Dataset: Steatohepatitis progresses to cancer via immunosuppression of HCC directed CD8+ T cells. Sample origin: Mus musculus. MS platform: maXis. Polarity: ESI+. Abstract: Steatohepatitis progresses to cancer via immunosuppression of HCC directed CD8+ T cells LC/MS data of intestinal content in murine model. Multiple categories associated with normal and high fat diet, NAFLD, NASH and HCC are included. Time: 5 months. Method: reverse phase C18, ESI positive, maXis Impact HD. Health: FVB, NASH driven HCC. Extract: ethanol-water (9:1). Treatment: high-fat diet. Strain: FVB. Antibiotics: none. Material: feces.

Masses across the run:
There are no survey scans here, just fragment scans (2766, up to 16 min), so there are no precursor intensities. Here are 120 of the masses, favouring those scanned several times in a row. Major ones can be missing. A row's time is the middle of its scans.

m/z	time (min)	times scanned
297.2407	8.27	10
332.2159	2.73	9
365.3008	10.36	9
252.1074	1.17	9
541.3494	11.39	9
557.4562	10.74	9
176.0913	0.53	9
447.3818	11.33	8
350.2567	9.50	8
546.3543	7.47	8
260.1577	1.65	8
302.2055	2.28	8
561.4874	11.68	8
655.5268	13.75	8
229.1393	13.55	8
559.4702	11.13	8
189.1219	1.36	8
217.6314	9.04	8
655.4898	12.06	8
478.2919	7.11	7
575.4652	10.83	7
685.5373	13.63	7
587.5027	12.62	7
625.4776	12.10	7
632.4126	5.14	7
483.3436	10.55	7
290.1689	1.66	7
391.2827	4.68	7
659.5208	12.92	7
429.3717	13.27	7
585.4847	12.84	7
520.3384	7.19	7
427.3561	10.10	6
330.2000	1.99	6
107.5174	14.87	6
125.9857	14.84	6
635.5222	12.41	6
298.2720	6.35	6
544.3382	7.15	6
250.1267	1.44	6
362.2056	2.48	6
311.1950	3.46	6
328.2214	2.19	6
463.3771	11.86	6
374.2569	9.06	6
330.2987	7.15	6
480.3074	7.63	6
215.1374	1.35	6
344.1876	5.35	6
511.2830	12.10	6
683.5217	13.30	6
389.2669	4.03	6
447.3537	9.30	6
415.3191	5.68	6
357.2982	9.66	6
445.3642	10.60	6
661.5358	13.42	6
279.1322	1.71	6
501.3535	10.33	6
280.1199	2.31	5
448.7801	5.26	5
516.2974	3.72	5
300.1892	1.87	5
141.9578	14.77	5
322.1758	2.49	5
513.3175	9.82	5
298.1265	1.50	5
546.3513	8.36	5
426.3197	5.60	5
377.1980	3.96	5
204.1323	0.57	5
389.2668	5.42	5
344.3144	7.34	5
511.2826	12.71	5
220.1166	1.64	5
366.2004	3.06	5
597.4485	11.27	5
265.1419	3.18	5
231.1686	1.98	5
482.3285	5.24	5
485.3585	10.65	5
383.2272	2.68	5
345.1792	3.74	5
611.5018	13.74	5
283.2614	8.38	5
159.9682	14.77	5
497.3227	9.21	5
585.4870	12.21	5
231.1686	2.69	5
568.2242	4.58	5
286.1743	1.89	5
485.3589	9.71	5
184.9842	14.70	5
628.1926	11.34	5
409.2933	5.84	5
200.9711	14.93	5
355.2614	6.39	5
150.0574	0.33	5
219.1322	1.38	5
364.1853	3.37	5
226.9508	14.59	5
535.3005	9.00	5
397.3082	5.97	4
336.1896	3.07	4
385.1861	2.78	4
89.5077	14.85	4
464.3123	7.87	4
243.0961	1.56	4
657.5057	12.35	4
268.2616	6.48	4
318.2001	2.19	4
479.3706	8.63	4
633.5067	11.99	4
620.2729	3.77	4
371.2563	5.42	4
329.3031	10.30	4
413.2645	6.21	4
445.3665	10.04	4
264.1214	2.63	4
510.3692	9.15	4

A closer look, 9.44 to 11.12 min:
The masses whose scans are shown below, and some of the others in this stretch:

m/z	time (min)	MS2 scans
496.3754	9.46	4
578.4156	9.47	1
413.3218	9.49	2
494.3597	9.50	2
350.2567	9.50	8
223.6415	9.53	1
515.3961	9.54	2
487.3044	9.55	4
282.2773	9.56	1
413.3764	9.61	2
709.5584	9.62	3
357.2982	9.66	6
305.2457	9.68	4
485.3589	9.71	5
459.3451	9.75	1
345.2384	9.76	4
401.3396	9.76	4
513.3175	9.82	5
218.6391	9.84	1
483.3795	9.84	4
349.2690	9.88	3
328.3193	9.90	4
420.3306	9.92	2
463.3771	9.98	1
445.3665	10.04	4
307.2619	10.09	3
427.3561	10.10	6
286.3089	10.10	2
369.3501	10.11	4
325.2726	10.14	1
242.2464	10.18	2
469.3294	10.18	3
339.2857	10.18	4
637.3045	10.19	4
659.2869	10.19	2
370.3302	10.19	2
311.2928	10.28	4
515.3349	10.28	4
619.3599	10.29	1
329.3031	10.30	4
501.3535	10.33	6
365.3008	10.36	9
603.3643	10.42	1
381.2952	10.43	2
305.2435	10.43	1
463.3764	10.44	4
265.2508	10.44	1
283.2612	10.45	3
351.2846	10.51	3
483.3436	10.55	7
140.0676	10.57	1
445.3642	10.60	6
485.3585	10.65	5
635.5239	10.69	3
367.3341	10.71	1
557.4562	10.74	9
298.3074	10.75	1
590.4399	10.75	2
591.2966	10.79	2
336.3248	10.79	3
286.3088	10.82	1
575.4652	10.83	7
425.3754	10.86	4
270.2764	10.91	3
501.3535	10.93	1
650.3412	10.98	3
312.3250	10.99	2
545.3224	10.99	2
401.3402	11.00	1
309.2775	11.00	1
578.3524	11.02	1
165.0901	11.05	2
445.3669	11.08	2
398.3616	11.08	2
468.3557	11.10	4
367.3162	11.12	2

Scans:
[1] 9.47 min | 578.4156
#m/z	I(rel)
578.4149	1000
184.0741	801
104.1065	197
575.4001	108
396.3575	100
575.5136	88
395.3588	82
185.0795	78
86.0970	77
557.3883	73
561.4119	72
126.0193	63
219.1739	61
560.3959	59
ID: lysophosphatidylcholine; LPC 22:1; C30H60NO7P; [M+H]+.
Annotated peaks:
  86.0970 = C5H12N+
  104.1065 = C5H14NO+
  126.0193 = C5H4NO3+
  219.1739 = C15H23O+
  578.4149 = precursor

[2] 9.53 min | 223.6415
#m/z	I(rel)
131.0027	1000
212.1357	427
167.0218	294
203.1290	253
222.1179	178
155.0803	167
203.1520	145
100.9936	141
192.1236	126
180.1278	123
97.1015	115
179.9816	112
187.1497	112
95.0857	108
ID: No confident formula. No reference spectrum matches.

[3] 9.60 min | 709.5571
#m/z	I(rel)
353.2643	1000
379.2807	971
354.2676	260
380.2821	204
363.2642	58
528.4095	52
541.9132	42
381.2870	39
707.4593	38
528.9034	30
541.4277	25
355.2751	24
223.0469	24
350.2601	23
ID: Tentative composition C42H77O8+. Another ion of the same compound would help confirm this. Confidence 0.51.
Annotated peaks:
  353.2643 = C21H37O4+
  363.2642 = C26H35O+
  379.2807 = C23H39O4+

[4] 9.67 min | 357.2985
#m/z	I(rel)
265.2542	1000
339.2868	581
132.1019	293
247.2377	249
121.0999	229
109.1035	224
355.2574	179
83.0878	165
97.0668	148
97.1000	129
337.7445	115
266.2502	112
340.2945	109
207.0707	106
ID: The ion is C21H41O4+.

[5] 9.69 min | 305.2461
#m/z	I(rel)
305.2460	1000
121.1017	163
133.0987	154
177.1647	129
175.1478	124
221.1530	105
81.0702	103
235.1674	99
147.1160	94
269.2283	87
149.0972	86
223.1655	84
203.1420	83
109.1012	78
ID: The ion is C20H33O2+.

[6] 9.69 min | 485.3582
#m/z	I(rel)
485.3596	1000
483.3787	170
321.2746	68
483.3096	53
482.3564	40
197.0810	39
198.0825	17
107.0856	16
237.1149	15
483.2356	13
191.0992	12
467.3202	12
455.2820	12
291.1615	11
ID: By mass alone: 107.0856 C8H11+. No confident formula. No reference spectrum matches.

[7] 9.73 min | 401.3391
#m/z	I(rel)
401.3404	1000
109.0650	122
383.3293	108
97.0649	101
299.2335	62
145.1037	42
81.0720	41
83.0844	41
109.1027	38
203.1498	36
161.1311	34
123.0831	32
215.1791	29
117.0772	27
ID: The ion is C27H45O2+. Confidence 0.98.
Annotated peaks:
  83.0844 = C6H11+
  97.0649 = C6H9O+
  109.0650 = C7H9O+
  161.1311 = C12H17+
  215.1791 = C16H23+
  299.2335 = C21H31O+
  383.3293 = C27H43O+
  401.3404 = precursor
Structure candidates for C27H44O2 [M+H]+, most likely first:
  alfacalcidol, C=C1C(=CC=C2CCCC3(C)C2CCC3C(C)CCCC(C)C)CC(O)CC1O (25%)
  CC(C)CC(O)CC(C)C1CCC2C3CCC4=CC(=O)CCC4(C)C3CCC12C (7%)
  CCC(CCC(C)(C)O)C1CCC2C3CCC4=CC(=O)CCC4(C)C3CCC12C (6%)
  COC(CCCC(C)C)C1CCC2C3CCC4=CC(=O)CCC4(C)C3CCC12C (6%)
  CC(C)CCC(O)C(C)C1CCC2C3CCC4=CC(=O)CCC4(C)C3CCC12C (5%)
  something else (51%)

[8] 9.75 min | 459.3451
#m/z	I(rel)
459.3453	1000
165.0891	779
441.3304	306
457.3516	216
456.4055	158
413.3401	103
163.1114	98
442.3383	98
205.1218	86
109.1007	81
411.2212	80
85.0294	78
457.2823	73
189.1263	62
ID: The ion is C29H47O4+. Confidence 0.93. Class: Prenol lipids.
Annotated peaks:
  85.0294 = C4H5O2+
  109.1007 = C8H13+
  163.1114 = C11H15O+
  165.0891 = C10H13O2+
  189.1263 = C13H17O+
  205.1218 = C13H17O2+
  413.3401 = C28H45O2+
  441.3304 = C29H45O3+
  459.3453 = precursor

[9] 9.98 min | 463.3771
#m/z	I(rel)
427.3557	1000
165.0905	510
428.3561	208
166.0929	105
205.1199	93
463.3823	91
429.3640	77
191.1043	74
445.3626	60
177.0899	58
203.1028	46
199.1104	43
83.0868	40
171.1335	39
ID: [M+H]+ of C29H50O4; a weak lead is Cc1c(C)c2c(c(C)c1O)CCC(C)(CCCC(C)CCCC(C)(O)CCCC(C)(C)O)O2 or something close to it. Confidence 0.51.
Annotated peaks:
  165.0905 = C10H13O2+
  177.0899 = C11H13O2+
  191.1043 = C12H15O2+
  199.1104 = C14H15O+
  205.1199 = C13H17O2+
  427.3557 = C29H47O2+
  445.3626 = C29H49O3+
Structure candidates for C29H50O4 [M+H]+, most likely first:
  Cc1c(C)c2c(c(C)c1O)CCC(C)(CCCC(C)CCCC(C)(O)CCCC(C)(C)O)O2 (37%)
  CC1=C(C)C(=O)C(CCC(C)(O)CCCC(C)CCCC(C)CCCC(C)(C)O)=C(C)C1=O (10%)
  Cc1c(C)c2c(c(C)c1O)CCC(C)(CCCC(C)CC(O)CC(C)CCCC(C)(C)O)O2 (9%)
  Cc1c(C)c2c(c(C)c1O)CC(O)C(C)(CCCC(C)CCCC(C)CCCC(C)CO)O2 (in silico) (4%)
  something else (40%)

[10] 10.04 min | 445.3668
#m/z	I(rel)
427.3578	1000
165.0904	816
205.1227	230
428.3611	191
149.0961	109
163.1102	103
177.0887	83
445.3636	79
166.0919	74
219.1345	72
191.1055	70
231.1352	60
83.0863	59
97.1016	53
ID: Comes out with scan 9, and together they fit one molecule, C29H50O4, as [M+H]+ there and [M+H-H2O]+ here. That would make the ion C29H49O3+.
Annotated peaks:
  83.0863 = C6H11+
  97.1016 = C7H13+
  149.0961 = C10H13O+
  163.1102 = C11H15O+
  165.0904 = C10H13O2+
  177.0887 = C11H13O2+
  191.1055 = C12H15O2+
  205.1227 = C13H17O2+
  231.1352 = C15H19O2+
  427.3578 = C29H47O2+
  445.3636 = precursor

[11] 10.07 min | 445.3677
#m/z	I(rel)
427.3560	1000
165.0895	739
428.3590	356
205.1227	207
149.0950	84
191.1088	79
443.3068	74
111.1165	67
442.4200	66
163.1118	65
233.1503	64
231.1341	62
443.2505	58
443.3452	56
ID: Appears at about the same time as scan 9, and the two masses fit one molecule, C29H50O4, as [M+H]+ there and [M+H-H2O]+ here. So this ion is probably C29H49O3+.
Annotated peaks:
  111.1165 = C8H15+
  149.0950 = C10H13O+
  163.1118 = C11H15O+
  165.0895 = C10H13O2+
  205.1227 = C13H17O2+
  233.1503 = C15H21O2+
  427.3560 = C29H47O2+

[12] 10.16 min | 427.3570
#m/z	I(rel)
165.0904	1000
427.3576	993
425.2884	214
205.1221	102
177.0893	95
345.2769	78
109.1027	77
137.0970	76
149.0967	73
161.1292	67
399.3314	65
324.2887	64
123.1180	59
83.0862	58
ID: The ion is C29H47O2+. Confidence 0.99. Class: Prenol lipids.
Annotated peaks:
  83.0862 = C6H11+
  149.0967 = C10H13O+
  165.0904 = C10H13O2+
  177.0893 = C11H13O2+
  205.1221 = C13H17O2+
  345.2769 = C23H37O2+
  427.3576 = precursor
Structure candidates for C29H46O2 [M+H]+, most likely first:
  CC(C)=CCCC(C)=CCCC(C)CCCC1(C)CCc2c(C)c(O)c(C)c(C)c2O1 (43%)
  C=CC(C(C)CCC=C(C)CCCC(C)C)C1(C)CCc2c(C)c(O)c(C)c(C)c2O1 (5%)
  CC(C)=CCCC(C)=CCCC(C)=CCCC(C)CCc1c(C)c(O)c(C)c(C)c1O (3%)
  something else (49%)

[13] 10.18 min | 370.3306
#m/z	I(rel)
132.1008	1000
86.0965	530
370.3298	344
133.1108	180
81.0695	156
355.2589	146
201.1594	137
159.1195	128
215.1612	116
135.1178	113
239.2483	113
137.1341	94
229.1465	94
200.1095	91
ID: The ion is C22H44NO3+. Confidence 0.98.
Annotated peaks:
  81.0695 = C6H9+
  86.0965 = C5H12N+
  132.1008 = C6H14NO2+
  215.1612 = C12H23O3+
  370.3298 = precursor

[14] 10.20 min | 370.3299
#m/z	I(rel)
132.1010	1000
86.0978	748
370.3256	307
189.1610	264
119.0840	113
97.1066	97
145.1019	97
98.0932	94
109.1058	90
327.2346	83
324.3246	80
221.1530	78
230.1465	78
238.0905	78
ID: The ion is C22H44NO3+. Confidence 0.99.
Annotated peaks:
  119.0840 = C9H11+
  132.1010 = C6H14NO2+
  145.1019 = C11H13+
  189.1610 = C14H21+
  324.3246 = C21H42NO+
  370.3256 = precursor

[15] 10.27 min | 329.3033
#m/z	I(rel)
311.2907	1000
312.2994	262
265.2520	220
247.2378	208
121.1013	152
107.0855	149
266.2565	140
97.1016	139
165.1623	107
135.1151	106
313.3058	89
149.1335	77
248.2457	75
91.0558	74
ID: Likely formula C20H40O3 ([M+H]+, ion C20H41O3+). Confidence 0.96. Class: Fatty Acyls.
Annotated peaks:
  97.1016 = C7H13+
  107.0855 = C8H11+
  121.1013 = C9H13+
  135.1151 = C10H15+
  165.1623 = C12H21+
  265.2520 = C18H33O+
  311.2907 = C20H39O2+
Structure candidates for C20H40O3 [M+H]+, most likely first:
  ethyl 12-hydroxyoctadecanoate, CCCCCCC(O)CCCCCCCCCCC(=O)OCC (9%)
  ethyl 10-hydroxyoctadecanoate, CCCCCCCCC(O)CCCCCCCCC(=O)OCC (7%)
  ethyl 9-hydroxyoctadecanoate, CCCCCCCCCC(O)CCCCCCCC(=O)OCC (6%)
  something else (78%)

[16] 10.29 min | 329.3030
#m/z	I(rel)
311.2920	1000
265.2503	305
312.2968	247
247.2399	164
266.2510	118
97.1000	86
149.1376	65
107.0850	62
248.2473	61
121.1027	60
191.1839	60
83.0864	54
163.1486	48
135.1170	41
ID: Likely formula C20H40O3 ([M+H]+, ion C20H41O3+). Confidence 0.97. Class: Fatty Acyls.
Annotated peaks:
  83.0864 = C6H11+
  97.1000 = C7H13+
  107.0850 = C8H11+
  135.1170 = C10H15+
  163.1486 = C12H19+
  247.2399 = C18H31+
  265.2503 = C18H33O+
  311.2920 = C20H39O2+
Structure candidates for C20H40O3 [M+H]+, most likely first:
  ethyl 12-hydroxyoctadecanoate, CCCCCCC(O)CCCCCCCCCCC(=O)OCC (9%)
  ethyl 10-hydroxyoctadecanoate, CCCCCCCCC(O)CCCCCCCCC(=O)OCC (7%)
  ethyl 9-hydroxyoctadecanoate, CCCCCCCCCC(O)CCCCCCCC(=O)OCC (6%)
  something else (78%)

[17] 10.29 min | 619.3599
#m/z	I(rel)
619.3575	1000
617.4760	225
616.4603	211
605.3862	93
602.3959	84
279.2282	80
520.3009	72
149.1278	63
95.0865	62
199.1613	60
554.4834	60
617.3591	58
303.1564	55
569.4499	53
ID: By mass alone: 95.0865 C7H11+. No confident formula. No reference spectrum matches.

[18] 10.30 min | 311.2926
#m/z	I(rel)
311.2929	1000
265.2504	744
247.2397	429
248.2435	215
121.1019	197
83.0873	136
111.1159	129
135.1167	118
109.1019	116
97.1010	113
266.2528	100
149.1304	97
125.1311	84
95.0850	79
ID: Comes out with scan 15, and the two masses fit one molecule, C20H40O3, as [M+H]+ there and [M+H-H2O]+ here. The ion is then C20H39O2+.
Annotated peaks:
  95.0850 = C7H11+
  97.1010 = C7H13+
  109.1019 = C8H13+
  111.1159 = C8H15+
  121.1019 = C9H13+
  125.1311 = C9H17+
  135.1167 = C10H15+
  149.1304 = C11H17+
  247.2397 = C18H31+
  265.2504 = C18H33O+
  311.2929 = precursor

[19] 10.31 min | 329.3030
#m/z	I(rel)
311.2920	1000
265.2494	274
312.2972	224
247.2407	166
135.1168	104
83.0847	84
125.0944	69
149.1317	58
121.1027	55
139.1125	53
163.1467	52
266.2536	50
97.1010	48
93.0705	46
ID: Level 3: related to the [M+H]+ ion of Methyl 12-hydroxyoctadecanoate, CCCCCCC(O)CCCCCCCCCCC(=O)OC, with +CH2 (+14.0157 Da). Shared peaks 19, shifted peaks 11. That gives C20H40O3 ([M+H]+). Treat the relationship as a lead only.
Annotated peaks:
  83.0847 = C6H11+
  97.1010 = C7H13+
  125.0944 = C8H13O+
  135.1168 = C10H15+
  139.1125 = C9H15O+
  149.1317 = C11H17+
  163.1467 = C12H19+
  247.2407 = C18H31+
  265.2494 = C18H33O+
  311.2920 = C20H39O2+

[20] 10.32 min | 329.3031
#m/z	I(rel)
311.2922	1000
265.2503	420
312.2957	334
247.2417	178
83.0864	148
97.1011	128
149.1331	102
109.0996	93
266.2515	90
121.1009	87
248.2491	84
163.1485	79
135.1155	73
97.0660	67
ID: Likely formula C20H40O3 ([M+H]+, ion C20H41O3+). Confidence 0.98. Class: Fatty Acyls.
Annotated peaks:
  83.0864 = C6H11+
  97.1011 = C7H13+
  109.0996 = C8H13+
  121.1009 = C9H13+
  135.1155 = C10H15+
  149.1331 = C11H17+
  163.1485 = C12H19+
  247.2417 = C18H31+
  265.2503 = C18H33O+
  311.2922 = C20H39O2+
Structure candidates for C20H40O3 [M+H]+, most likely first:
  ethyl 12-hydroxyoctadecanoate, CCCCCCC(O)CCCCCCCCCCC(=O)OCC (9%)
  ethyl 10-hydroxyoctadecanoate, CCCCCCCCC(O)CCCCCCCCC(=O)OCC (7%)
  ethyl 9-hydroxyoctadecanoate, CCCCCCCCCC(O)CCCCCCCC(=O)OCC (6%)
  something else (78%)

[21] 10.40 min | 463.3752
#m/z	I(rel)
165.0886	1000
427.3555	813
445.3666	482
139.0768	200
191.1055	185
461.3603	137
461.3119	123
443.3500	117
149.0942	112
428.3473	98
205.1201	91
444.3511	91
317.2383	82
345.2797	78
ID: Tentative composition C29H51O4+. Confidence 0.83.
Annotated peaks:
  149.0942 = C10H13O+
  165.0886 = C10H13O2+
  191.1055 = C12H15O2+
  205.1201 = C13H17O2+
  345.2797 = C23H37O2+
  427.3555 = C29H47O2+
  445.3666 = C29H49O3+

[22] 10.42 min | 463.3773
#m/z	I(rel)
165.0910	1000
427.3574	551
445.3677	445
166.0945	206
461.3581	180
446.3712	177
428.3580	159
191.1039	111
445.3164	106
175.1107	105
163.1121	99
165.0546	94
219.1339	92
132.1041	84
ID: Tentative composition C29H51O4+. Confidence 0.88.
Annotated peaks:
  163.1121 = C11H15O+
  165.0546 = C9H9O3+
  165.0910 = C10H13O2+
  175.1107 = C12H15O+
  191.1039 = C12H15O2+
  427.3574 = C29H47O2+
  445.3677 = C29H49O3+

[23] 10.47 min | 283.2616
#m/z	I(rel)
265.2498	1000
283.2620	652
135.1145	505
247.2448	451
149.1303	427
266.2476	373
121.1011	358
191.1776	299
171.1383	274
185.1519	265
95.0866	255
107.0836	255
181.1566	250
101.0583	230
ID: The ion is C18H35O2+. Confidence 1.00.
Annotated peaks:
  95.0866 = C7H11+
  101.0583 = C5H9O2+
  107.0836 = C8H11+
  121.1011 = C9H13+
  135.1145 = C10H15+
  149.1303 = C11H17+
  171.1383 = C10H19O2+
  181.1566 = C12H21O+
  185.1519 = C11H21O2+
  265.2498 = C18H33O+
  283.2620 = precursor

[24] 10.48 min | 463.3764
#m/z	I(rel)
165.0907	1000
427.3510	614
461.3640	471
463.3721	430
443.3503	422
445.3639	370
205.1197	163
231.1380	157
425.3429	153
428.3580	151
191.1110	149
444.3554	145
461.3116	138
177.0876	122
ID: Tentative composition C29H51O4+. Confidence 0.83.
Annotated peaks:
  165.0907 = C10H13O2+
  205.1197 = C13H17O2+
  231.1380 = C15H19O2+
  427.3510 = C29H47O2+
  445.3639 = C29H49O3+
  463.3721 = precursor

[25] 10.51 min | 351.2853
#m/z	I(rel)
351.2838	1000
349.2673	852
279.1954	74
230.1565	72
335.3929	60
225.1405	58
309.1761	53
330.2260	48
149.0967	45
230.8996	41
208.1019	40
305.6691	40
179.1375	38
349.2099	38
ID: Tentative composition C20H40NaO3+. Another ion of the same compound would help confirm this.

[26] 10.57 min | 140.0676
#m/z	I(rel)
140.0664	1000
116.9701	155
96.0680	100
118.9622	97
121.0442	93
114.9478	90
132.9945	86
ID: Tentative composition C5H11NNaO2+. Another ion of the same compound would help confirm this.

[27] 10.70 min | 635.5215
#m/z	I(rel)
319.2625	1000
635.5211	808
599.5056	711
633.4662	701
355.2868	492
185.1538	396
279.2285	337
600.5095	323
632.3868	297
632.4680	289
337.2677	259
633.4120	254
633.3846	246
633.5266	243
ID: Tentative composition C39H71O6+.

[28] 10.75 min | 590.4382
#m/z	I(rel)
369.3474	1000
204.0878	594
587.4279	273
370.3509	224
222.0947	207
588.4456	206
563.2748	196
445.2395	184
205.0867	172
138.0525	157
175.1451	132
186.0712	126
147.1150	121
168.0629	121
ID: Tentative composition C35H60NO6+.

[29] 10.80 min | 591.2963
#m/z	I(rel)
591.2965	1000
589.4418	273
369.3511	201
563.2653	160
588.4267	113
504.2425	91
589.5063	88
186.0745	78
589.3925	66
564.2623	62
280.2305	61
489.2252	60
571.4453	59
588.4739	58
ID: Precursor loses C2H4 to 563.2653. No confident formula. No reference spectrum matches.

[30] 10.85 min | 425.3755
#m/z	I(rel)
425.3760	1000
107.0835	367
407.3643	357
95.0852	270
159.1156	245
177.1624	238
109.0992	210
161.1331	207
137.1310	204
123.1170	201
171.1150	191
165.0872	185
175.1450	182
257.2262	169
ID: The ion is C30H49O+. Confidence 0.99.
Annotated peaks:
  95.0852 = C7H11+
  107.0835 = C8H11+
  109.0992 = C8H13+
  123.1170 = C9H15+
  137.1310 = C10H17+
  159.1156 = C12H15+
  161.1331 = C12H17+
  171.1150 = C13H15+
  177.1624 = C13H21+
  257.2262 = C19H29+
  407.3643 = C30H47+
  425.3760 = precursor

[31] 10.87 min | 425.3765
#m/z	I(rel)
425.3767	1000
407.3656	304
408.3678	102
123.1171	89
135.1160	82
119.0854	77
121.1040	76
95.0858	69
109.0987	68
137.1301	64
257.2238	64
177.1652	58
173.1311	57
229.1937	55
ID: The ion is C30H49O+. Confidence 1.00.
Annotated peaks:
  95.0858 = C7H11+
  119.0854 = C9H11+
  123.1171 = C9H15+
  135.1160 = C10H15+
  173.1311 = C13H17+
  229.1937 = C17H25+
  257.2238 = C19H29+
  407.3656 = C30H47+
  425.3767 = precursor
Structure candidates for C30H50O2 [M+H-H2O]+, most likely first:
  Betulin, C=C(C)C1CCC2(CO)CCC3(C)C(CCC4C5(C)CCC(O)C(C)(C)C5CCC43C)C12 (11%)
  something else (89%)

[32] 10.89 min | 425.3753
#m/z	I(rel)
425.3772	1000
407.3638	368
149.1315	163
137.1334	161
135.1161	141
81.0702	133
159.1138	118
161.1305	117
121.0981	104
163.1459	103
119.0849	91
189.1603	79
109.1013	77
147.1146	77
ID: The ion is C30H49O+. Confidence 0.99.
Annotated peaks:
  81.0702 = C6H9+
  109.1013 = C8H13+
  119.0849 = C9H11+
  135.1161 = C10H15+
  147.1146 = C11H15+
  149.1315 = C11H17+
  161.1305 = C12H17+
  163.1459 = C12H19+
  407.3638 = C30H47+
  425.3772 = precursor

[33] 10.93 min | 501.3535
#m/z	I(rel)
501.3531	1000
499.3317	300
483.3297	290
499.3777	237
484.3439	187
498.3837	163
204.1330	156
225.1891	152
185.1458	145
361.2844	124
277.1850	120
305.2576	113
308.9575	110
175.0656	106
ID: Tentative composition C31H49O5+. A better scan would help confirm this. Some main peaks are unassigned, so the spectrum may be mixed.

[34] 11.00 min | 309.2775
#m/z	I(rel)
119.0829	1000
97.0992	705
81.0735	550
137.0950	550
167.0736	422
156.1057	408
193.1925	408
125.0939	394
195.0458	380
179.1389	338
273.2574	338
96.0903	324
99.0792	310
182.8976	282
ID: Tentative composition C20H37O2+. A better scan would help confirm this.

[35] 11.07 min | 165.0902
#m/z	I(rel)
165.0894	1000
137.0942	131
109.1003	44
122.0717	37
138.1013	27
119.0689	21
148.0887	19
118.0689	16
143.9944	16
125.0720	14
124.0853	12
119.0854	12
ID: Likely formula C10H12O2 ([M+H]+, ion C10H13O2+). Confidence 0.90.
Annotated peaks:
  109.1003 = C8H13+
  119.0854 = C9H11+
  137.0942 = C9H13O+
  165.0894 = precursor

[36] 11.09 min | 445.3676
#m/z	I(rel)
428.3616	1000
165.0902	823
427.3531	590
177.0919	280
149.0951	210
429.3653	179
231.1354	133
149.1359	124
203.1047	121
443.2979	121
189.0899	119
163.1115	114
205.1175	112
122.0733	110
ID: The ion is C29H49O3+. Confidence 1.00.
Annotated peaks:
  149.0951 = C10H13O+
  163.1115 = C11H15O+
  165.0902 = C10H13O2+
  177.0919 = C11H13O2+
  189.0899 = C12H13O2+
  203.1047 = C13H15O2+
  231.1354 = C15H19O2+
  427.3531 = C29H47O2+

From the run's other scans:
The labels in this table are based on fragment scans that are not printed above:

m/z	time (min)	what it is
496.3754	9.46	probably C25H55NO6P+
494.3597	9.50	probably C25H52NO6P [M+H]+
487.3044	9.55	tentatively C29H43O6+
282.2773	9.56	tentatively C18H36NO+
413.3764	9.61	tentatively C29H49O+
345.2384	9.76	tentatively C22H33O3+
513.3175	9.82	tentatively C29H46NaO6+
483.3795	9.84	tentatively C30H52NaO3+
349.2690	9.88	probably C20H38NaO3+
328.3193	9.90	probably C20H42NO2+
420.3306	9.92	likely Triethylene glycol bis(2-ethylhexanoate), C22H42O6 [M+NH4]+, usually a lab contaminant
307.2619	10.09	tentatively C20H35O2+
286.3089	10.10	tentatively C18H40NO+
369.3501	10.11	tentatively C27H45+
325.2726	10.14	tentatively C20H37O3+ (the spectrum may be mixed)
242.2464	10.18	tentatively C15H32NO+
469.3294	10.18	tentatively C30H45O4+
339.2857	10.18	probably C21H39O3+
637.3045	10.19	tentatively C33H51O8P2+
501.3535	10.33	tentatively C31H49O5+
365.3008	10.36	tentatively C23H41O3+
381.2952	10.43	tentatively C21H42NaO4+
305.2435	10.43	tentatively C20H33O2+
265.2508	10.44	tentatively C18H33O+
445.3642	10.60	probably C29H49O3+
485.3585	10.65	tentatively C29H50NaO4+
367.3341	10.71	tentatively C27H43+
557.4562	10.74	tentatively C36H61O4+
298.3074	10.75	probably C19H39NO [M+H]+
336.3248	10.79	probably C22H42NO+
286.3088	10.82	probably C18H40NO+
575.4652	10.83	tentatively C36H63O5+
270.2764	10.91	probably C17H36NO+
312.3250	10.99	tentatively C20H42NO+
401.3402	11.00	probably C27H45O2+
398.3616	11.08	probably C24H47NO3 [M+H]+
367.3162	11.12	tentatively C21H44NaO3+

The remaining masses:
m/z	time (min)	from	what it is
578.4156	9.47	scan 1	LPC 22:1, C30H60NO7P [M+H]+
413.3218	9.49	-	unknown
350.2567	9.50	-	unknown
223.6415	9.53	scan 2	unknown
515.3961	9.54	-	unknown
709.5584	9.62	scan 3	tentatively C42H77O8+
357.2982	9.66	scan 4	probably C21H41O4+
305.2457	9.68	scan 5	probably C20H33O2+
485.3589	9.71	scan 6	unknown
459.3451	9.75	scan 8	C29H47O4+
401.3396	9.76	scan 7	C27H45O2+
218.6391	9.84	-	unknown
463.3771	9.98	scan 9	tentatively Cc1c(C)c2c(c(C)c1O)CCC(C)(CCCC(C)CCCC(C)(O)CCCC(C)(C)O)O2 or an isomer, C29H50O4 [M+H]+
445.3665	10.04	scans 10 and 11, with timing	probably [M+H-H2O]+ of the molecule that gives 463.3771 (C29H50O4)
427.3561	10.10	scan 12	C29H47O2+
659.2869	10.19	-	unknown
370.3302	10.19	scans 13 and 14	C22H44NO3+
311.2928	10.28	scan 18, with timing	probably [M+H-H2O]+ of the molecule that gives 329.3031 (C20H40O3)
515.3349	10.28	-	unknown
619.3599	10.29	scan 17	unknown
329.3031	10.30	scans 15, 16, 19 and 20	probably C20H40O3 [M+H]+
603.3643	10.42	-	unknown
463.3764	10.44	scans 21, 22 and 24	tentatively C29H51O4+
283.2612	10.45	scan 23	C18H35O2+
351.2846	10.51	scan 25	tentatively C20H40NaO3+
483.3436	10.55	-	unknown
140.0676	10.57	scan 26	tentatively C5H11NNaO2+
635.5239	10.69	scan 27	tentatively C39H71O6+
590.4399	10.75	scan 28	tentatively C35H60NO6+
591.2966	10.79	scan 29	unknown
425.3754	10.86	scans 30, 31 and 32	C30H49O+
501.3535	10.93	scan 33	tentatively C31H49O5+ (the spectrum may be mixed)
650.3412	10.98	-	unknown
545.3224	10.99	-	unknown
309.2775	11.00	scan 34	tentatively C20H37O2+
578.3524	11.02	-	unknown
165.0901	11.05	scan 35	probably C10H12O2 [M+H]+
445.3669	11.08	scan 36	C29H49O3+
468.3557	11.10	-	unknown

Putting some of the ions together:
- At 9.98 min, 2 masses probably come from one molecule, tentatively Cc1c(C)c2c(c(C)c1O)CCC(C)(CCCC(C)CCCC(C)(O)CCCC(C)(C)O)O2 or an isomer (C29H50O4): 463.3771 [M+H]+ and 445.3665 [M+H-H2O]+.
- At 10.30 min, 2 masses probably come from one molecule, C20H40O3: 329.3031 [M+H]+ and 311.2928 [M+H-H2O]+.